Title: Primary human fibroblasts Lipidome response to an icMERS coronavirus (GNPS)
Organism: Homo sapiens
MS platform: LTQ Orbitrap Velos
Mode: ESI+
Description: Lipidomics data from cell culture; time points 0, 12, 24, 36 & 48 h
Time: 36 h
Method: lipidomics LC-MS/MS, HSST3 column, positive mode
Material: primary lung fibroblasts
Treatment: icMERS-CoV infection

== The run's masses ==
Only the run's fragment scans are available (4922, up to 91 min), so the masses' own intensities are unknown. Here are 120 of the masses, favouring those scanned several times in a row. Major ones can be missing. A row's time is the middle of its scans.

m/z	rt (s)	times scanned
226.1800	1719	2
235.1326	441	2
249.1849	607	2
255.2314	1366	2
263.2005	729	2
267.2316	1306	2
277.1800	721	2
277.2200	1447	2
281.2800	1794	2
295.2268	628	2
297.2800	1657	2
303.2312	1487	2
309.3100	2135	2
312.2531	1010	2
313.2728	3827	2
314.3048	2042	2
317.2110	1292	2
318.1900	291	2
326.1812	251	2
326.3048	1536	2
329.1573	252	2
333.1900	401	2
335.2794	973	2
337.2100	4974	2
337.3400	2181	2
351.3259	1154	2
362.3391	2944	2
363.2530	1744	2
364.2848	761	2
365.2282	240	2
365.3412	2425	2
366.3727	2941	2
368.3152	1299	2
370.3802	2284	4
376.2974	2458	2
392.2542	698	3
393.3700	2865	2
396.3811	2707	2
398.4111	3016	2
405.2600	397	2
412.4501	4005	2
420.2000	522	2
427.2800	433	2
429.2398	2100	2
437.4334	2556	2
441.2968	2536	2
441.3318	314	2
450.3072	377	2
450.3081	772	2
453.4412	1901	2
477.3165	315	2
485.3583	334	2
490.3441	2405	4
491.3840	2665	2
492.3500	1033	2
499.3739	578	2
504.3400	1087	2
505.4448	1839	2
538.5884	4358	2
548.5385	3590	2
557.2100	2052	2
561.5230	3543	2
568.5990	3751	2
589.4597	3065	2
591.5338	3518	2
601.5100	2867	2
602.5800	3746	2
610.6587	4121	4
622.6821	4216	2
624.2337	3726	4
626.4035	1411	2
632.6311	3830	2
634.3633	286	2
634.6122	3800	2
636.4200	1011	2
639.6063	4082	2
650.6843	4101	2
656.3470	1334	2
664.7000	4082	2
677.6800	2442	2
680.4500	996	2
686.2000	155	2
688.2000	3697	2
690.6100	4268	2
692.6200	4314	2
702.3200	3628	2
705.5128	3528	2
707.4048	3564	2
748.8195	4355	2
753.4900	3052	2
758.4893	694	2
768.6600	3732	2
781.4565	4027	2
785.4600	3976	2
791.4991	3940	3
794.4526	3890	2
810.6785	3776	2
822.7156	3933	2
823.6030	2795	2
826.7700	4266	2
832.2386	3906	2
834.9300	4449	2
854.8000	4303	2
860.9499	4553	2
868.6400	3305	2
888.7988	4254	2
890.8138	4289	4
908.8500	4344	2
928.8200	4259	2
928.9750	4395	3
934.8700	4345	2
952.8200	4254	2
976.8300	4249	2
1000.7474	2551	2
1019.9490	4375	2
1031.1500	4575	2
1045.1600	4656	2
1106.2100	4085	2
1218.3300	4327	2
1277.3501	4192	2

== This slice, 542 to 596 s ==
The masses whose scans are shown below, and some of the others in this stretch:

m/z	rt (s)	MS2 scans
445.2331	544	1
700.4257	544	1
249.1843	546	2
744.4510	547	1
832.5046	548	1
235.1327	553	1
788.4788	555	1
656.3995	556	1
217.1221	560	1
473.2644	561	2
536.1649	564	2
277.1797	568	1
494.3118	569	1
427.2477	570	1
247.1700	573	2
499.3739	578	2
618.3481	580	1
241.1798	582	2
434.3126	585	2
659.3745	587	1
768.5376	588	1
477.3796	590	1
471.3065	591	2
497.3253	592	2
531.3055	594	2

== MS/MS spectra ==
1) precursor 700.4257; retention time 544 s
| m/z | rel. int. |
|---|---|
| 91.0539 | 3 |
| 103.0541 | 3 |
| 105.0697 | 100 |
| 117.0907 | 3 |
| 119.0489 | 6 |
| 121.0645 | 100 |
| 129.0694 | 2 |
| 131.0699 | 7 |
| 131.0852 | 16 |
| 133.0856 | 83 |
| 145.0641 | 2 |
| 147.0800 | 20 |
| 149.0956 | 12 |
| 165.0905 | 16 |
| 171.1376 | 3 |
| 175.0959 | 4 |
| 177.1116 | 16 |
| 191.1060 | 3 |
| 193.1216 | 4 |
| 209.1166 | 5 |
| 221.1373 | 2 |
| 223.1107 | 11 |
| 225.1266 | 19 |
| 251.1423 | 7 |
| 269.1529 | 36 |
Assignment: Small ions: 131.0852 C10H11+, 105.0697 C8H9+. Candidate ion formulas, none certain: C36H62NO12+, score 0.16. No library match.

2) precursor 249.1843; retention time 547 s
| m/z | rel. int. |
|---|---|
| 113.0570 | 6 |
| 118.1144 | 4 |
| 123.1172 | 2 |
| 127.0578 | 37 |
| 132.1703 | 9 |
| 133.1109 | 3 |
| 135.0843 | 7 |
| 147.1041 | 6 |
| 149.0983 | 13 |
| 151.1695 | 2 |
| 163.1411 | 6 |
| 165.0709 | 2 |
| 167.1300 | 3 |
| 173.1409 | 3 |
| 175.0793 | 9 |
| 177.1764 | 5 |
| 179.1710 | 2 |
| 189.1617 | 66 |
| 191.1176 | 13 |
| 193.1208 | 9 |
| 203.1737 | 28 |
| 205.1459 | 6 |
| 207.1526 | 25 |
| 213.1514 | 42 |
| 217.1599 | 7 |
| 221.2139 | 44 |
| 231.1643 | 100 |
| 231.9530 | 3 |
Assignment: Ion formula probably C16H25O2+. Much of the strong signal is not assigned to this ion.

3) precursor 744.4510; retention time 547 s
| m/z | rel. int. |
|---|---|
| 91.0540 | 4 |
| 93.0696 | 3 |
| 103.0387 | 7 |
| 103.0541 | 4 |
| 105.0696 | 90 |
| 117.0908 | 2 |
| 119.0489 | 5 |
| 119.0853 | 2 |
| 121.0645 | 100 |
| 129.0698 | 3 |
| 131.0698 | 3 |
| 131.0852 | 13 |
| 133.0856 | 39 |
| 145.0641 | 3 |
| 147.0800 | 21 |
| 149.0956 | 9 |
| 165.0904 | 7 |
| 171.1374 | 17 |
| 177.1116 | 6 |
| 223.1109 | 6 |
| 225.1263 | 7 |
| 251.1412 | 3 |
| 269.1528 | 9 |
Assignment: Likely formula C38H62O13 ([M+NH4]+, ion C38H66NO13+). Confidence 0.86.
Structure candidates for C38H62O13 [M+NH4]+, most likely first:
- OCCOCCOCCOCCOCCOCCOCCOCCOCCOCCOCCOCCOc1ccc(CCc2ccccc2)cc1 (in silico) 9%
- CC(c1ccccc1)c1ccc(OCCOCCOCCOCCOCCOCCOCCOCCOCCOCCOCCOCCO)cc1 (in silico) 4%
- OCCOCCOCCOCCOCCOCCOCCOCCOCCOCCOCCOCCOc1ccccc1CCc1ccccc1 (in silico) 3%
- not listed 84%
Fragment ions:
- 103.0387: C4H7O3+
- 105.0696: C8H9+
- 119.0489: C8H7O+
- 121.0645: C8H9O+
- 131.0852: C10H11+
- 133.0856: C6H13O3+
- 147.0800: C10H11O+
- 149.0956: C10H13O+
- 165.0904: C10H13O2+
- 171.1374: C10H19O2+
- 177.1116: C8H17O4+
- 223.1109: C16H15O+
- 225.1263: C16H17O+
- 269.1528: C18H21O2+

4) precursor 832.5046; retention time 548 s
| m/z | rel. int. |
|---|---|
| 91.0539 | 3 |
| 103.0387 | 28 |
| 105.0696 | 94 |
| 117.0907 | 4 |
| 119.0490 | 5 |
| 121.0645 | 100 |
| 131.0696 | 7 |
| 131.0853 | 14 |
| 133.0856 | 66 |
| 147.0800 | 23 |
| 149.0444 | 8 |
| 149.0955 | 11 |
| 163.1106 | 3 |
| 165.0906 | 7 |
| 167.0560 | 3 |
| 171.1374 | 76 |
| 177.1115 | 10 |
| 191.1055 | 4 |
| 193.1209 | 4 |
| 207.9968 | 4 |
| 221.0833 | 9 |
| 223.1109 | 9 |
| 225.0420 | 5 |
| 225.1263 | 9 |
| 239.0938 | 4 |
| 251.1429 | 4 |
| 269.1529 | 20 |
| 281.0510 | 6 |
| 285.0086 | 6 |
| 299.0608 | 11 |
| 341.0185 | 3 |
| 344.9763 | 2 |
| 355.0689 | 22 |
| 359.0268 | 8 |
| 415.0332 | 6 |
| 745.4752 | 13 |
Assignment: Likely formula C42H70O15 ([M+NH4]+, ion C42H74NO15+). Confidence 0.82.
Structure candidates for C42H70O15 [M+NH4]+, most likely first:
- OCCOCCOCCOCCOCCOCCOCCOCCOCCOCCOCCOCCOCCOCCOc1ccc(CCc2ccccc2)cc1 (in silico) 13%
- CC(c1ccccc1)c1ccc(OCCOCCOCCOCCOCCOCCOCCOCCOCCOCCOCCOCCOCCOCCO)cc1 (in silico) 4%
- not listed 83%
Fragment ions:
- 103.0387: C4H7O3+
- 105.0696: C8H9+
- 117.0907: C6H13O2+
- 119.0490: C8H7O+
- 121.0645: C8H9O+
- 131.0696: C6H11O3+
- 131.0853: C10H11+
- 133.0856: C6H13O3+
- 147.0800: C10H11O+
- 149.0444: C5H9O5+
- 149.0955: C10H13O+
- 165.0906: C10H13O2+
- 171.1374: C10H19O2+
- 177.1115: C8H17O4+
- 193.1209: C12H17O2+
- 223.1109: C16H15O+
- 225.1263: C16H17O+
- 251.1429: C18H19O+
- 269.1529: C18H21O2+
- 281.0510: C9H13O10+
- 285.0086: C7H9O12+
- 299.0608: C9H15O11+
- 745.4752: C39H69O13+ loss of C3H5NO2

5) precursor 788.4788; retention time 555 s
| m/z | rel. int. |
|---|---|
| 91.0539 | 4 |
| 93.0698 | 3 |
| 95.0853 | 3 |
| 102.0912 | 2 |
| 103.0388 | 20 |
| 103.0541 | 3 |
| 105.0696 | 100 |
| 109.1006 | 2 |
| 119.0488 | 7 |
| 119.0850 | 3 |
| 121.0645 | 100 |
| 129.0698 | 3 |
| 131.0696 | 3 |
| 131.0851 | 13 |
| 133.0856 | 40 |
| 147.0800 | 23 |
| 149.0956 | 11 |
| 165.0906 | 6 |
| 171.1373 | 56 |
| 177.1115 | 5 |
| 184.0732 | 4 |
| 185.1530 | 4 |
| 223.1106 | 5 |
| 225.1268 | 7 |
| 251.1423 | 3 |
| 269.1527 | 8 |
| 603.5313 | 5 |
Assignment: Likely formula C40H66O14 ([M+NH4]+, ion C40H70NO14+). Confidence 0.78.
Fragment ions:
- 91.0539: C7H7+
- 103.0388: C4H7O3+
- 105.0696: C8H9+
- 119.0488: C8H7O+
- 121.0645: C8H9O+
- 131.0851: C10H11+
- 133.0856: C6H13O3+
- 147.0800: C10H11O+
- 149.0956: C10H13O+
- 165.0906: C10H13O2+
- 171.1373: C10H19O2+
- 177.1115: C8H17O4+
- 223.1106: C16H15O+
- 225.1268: C16H17O+
- 269.1527: C18H21O2+

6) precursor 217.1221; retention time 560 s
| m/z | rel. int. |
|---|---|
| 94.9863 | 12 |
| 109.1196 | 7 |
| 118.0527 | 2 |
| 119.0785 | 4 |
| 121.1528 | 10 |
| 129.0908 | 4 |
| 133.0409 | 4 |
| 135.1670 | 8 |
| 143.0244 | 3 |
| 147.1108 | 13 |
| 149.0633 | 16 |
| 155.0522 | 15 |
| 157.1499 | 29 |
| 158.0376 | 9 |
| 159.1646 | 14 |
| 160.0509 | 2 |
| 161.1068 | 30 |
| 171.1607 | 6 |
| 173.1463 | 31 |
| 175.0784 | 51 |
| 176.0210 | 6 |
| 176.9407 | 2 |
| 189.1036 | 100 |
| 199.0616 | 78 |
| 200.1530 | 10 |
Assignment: Composition C14H17O2+; not identified further. This scan alone may not settle the call. Much of the strong signal is not assigned to this ion.

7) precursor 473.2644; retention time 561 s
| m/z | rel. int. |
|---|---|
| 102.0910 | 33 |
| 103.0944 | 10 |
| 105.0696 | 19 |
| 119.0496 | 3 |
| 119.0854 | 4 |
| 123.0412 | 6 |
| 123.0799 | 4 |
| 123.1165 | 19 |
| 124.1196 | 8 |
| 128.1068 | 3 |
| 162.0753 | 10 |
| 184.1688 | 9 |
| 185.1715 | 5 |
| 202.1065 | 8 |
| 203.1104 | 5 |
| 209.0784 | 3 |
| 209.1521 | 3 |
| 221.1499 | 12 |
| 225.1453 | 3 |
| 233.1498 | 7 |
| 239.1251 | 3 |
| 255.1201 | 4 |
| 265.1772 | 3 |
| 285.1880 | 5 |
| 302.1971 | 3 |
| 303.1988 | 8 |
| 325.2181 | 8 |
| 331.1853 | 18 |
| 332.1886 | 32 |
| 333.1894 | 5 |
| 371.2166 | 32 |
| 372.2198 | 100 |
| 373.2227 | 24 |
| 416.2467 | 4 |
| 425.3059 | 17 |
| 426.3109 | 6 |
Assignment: Small ions: 123.1165 C9H15+, 105.0696 C8H9+. Candidate ion formulas, none certain: C26H37N2O6+, score 0.15. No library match.

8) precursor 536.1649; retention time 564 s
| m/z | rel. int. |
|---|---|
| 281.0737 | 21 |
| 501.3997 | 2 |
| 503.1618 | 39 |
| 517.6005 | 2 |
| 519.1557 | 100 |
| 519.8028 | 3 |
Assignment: Likely siloxane background ion. This scan alone may not settle the call. Confidence 0.93.

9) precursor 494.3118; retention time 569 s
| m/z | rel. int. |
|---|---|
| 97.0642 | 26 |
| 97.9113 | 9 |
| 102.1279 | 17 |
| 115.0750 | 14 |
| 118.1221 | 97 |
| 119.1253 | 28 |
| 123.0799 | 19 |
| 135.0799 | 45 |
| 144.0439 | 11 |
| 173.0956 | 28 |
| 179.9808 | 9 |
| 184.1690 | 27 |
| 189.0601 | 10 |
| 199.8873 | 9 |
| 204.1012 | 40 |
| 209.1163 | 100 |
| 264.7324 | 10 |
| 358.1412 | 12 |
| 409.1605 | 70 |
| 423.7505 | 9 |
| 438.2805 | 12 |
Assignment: Small ions: 118.1221 C6H16NO+, 102.1279 C6H16N+. Formula: undetermined. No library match.

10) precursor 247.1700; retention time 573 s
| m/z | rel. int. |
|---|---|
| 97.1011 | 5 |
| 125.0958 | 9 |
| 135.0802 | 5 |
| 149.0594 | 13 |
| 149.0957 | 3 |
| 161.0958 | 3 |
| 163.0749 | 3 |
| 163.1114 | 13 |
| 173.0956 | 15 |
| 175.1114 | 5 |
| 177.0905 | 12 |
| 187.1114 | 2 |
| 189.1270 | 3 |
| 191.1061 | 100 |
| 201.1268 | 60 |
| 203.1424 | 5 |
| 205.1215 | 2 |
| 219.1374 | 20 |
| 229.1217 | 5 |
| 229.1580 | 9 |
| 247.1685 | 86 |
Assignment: Likely formula C16H22O2 ([M+H]+, ion C16H23O2+). Confidence 0.77.
Fragment ions:
- 97.1011: C7H13+ loss of C9H10O2
- 125.0958: C8H13O+ loss of C8H10O
- 135.0802: C9H11O+ loss of C7H12O
- 149.0594: C9H9O2+ loss of C7H14
- 163.1114: C11H15O+ loss of C5H8O
- 173.0956: C12H13O+ loss of C4H10O
- 175.1114: C12H15O+ loss of C4H8O
- 177.0905: C11H13O2+ loss of C5H10
- 191.1061: C12H15O2+ loss of C4H8
- 201.1268: C14H17O+ loss of C2H6O
- 203.1424: C14H19O+ loss of C2H4O
- 219.1374: C14H19O2+ loss of C2H4
- 229.1580: C16H21O+ loss of H2O
- 247.1685: C16H23O2+ precursor

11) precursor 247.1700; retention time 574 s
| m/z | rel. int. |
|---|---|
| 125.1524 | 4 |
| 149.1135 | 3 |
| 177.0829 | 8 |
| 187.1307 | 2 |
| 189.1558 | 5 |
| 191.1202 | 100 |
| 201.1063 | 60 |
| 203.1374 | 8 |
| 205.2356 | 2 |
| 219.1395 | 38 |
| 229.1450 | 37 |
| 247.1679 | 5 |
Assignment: Ion formula probably C16H23O2+. This scan alone may not settle the call. Much of the strong signal is not assigned to this ion.

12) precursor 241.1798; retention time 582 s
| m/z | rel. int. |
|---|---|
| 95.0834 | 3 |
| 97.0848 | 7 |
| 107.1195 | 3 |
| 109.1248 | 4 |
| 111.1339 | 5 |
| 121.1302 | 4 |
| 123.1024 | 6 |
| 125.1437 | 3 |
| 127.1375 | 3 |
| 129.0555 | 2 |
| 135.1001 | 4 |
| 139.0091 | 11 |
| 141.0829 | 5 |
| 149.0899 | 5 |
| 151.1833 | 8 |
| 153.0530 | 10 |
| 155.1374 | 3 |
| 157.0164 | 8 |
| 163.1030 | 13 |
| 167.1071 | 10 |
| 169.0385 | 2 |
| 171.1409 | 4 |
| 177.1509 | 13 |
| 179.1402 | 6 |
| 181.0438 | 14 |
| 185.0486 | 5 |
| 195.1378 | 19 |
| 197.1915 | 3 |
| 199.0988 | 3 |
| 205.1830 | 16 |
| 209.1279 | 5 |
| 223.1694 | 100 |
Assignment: Ion formula probably C14H25O3+. Confidence 0.84.
Fragment ions:
- 167.1071: C10H15O2+ loss of C4H10O
- 195.1378: C12H19O2+ loss of C2H6O
- 223.1694: C14H23O2+ loss of H2O

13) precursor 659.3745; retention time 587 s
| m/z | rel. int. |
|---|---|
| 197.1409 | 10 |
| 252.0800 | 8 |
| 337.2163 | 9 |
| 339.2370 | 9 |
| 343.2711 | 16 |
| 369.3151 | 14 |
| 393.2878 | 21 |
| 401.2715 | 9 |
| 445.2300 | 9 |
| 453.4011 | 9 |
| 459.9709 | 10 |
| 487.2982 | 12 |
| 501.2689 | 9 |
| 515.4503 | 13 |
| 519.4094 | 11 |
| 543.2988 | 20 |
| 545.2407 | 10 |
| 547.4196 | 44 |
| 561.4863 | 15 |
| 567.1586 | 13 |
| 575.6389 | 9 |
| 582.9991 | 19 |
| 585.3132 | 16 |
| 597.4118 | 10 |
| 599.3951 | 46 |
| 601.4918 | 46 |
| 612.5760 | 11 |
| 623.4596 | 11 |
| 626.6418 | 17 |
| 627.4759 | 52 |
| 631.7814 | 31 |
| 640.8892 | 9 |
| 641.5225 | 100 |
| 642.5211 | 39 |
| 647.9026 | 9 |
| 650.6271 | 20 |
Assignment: Ion formula probably C32H55N2O12+. Another ion of the same compound would help confirm this. Much of the strong signal is not assigned to this ion.

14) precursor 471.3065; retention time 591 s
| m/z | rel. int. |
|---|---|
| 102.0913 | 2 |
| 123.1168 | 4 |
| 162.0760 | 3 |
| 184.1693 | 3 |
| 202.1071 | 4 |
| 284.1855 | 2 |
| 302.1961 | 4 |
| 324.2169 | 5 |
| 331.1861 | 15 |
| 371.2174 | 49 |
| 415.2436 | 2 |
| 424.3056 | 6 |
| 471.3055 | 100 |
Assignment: Ion formula probably C24H43N2O7+. Confidence 0.78.
Fragment ions:
- 123.1168: C9H15+
- 162.0760: C6H12NO4+
- 184.1693: C11H22NO+
- 202.1071: C9H16NO4+
- 284.1855: C15H26NO4+ loss of C9H17NO3
- 302.1961: C15H28NO5+ loss of C9H15NO2
- 324.2169: C18H30NO4+ loss of C6H13NO3
- 331.1861: C15H27N2O6+ loss of C9H16O
- 371.2174: C18H31N2O6+ loss of C6H12O
- 415.2436: C20H35N2O7+ loss of C4H8
- 471.3055: C24H43N2O7+ precursor

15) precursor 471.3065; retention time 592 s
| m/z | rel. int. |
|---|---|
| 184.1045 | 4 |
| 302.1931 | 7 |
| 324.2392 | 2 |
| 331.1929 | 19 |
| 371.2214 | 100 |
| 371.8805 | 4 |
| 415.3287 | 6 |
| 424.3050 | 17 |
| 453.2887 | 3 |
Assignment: Ion formula probably C24H43N2O7+. This scan alone may not settle the call. Confidence 0.76.
Fragment ions:
- 371.2214: C23H31O4+

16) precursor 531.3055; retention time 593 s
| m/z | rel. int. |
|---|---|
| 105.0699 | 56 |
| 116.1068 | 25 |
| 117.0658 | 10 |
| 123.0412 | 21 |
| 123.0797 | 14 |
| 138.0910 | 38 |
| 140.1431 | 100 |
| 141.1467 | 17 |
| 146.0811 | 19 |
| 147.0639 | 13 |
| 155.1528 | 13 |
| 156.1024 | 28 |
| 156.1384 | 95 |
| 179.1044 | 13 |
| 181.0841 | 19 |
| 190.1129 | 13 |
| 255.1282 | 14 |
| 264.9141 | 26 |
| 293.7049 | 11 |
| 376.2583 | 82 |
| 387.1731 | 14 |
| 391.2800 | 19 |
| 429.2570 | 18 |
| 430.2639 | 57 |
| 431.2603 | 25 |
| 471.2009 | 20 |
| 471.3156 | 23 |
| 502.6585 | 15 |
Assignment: Small ions: 156.1024 C8H14NO2+, 155.1528 C9H19N2+, 146.0811 C6H12NO3+, 140.1431 C9H18N+, 105.0699 C8H9+. Formula: undetermined. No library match.

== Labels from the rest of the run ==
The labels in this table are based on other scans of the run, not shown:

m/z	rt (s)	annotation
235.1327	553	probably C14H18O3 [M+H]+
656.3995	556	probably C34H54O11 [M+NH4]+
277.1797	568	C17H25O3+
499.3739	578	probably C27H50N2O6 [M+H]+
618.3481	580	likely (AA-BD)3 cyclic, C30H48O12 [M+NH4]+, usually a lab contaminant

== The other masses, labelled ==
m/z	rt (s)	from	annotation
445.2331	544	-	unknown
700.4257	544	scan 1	unknown
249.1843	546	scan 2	tentatively C16H25O2+ (the spectrum may be mixed)
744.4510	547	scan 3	probably C38H62O13 [M+NH4]+
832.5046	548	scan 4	probably C42H70O15 [M+NH4]+
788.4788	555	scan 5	probably C40H66O14 [M+NH4]+
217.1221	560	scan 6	probably C14H17O2+ (the spectrum may be mixed)
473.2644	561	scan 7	unknown
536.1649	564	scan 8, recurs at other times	probably a siloxane background ion (perhaps background, or a peak's tail)
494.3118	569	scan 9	unknown
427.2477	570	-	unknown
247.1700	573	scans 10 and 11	probably C16H22O2 [M+H]+
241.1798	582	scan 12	tentatively C14H25O3+
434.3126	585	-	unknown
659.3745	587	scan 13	tentatively C32H55N2O12+ (the spectrum may be mixed)
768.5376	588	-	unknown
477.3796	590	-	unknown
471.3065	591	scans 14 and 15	tentatively C24H43N2O7+
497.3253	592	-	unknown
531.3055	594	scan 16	unknown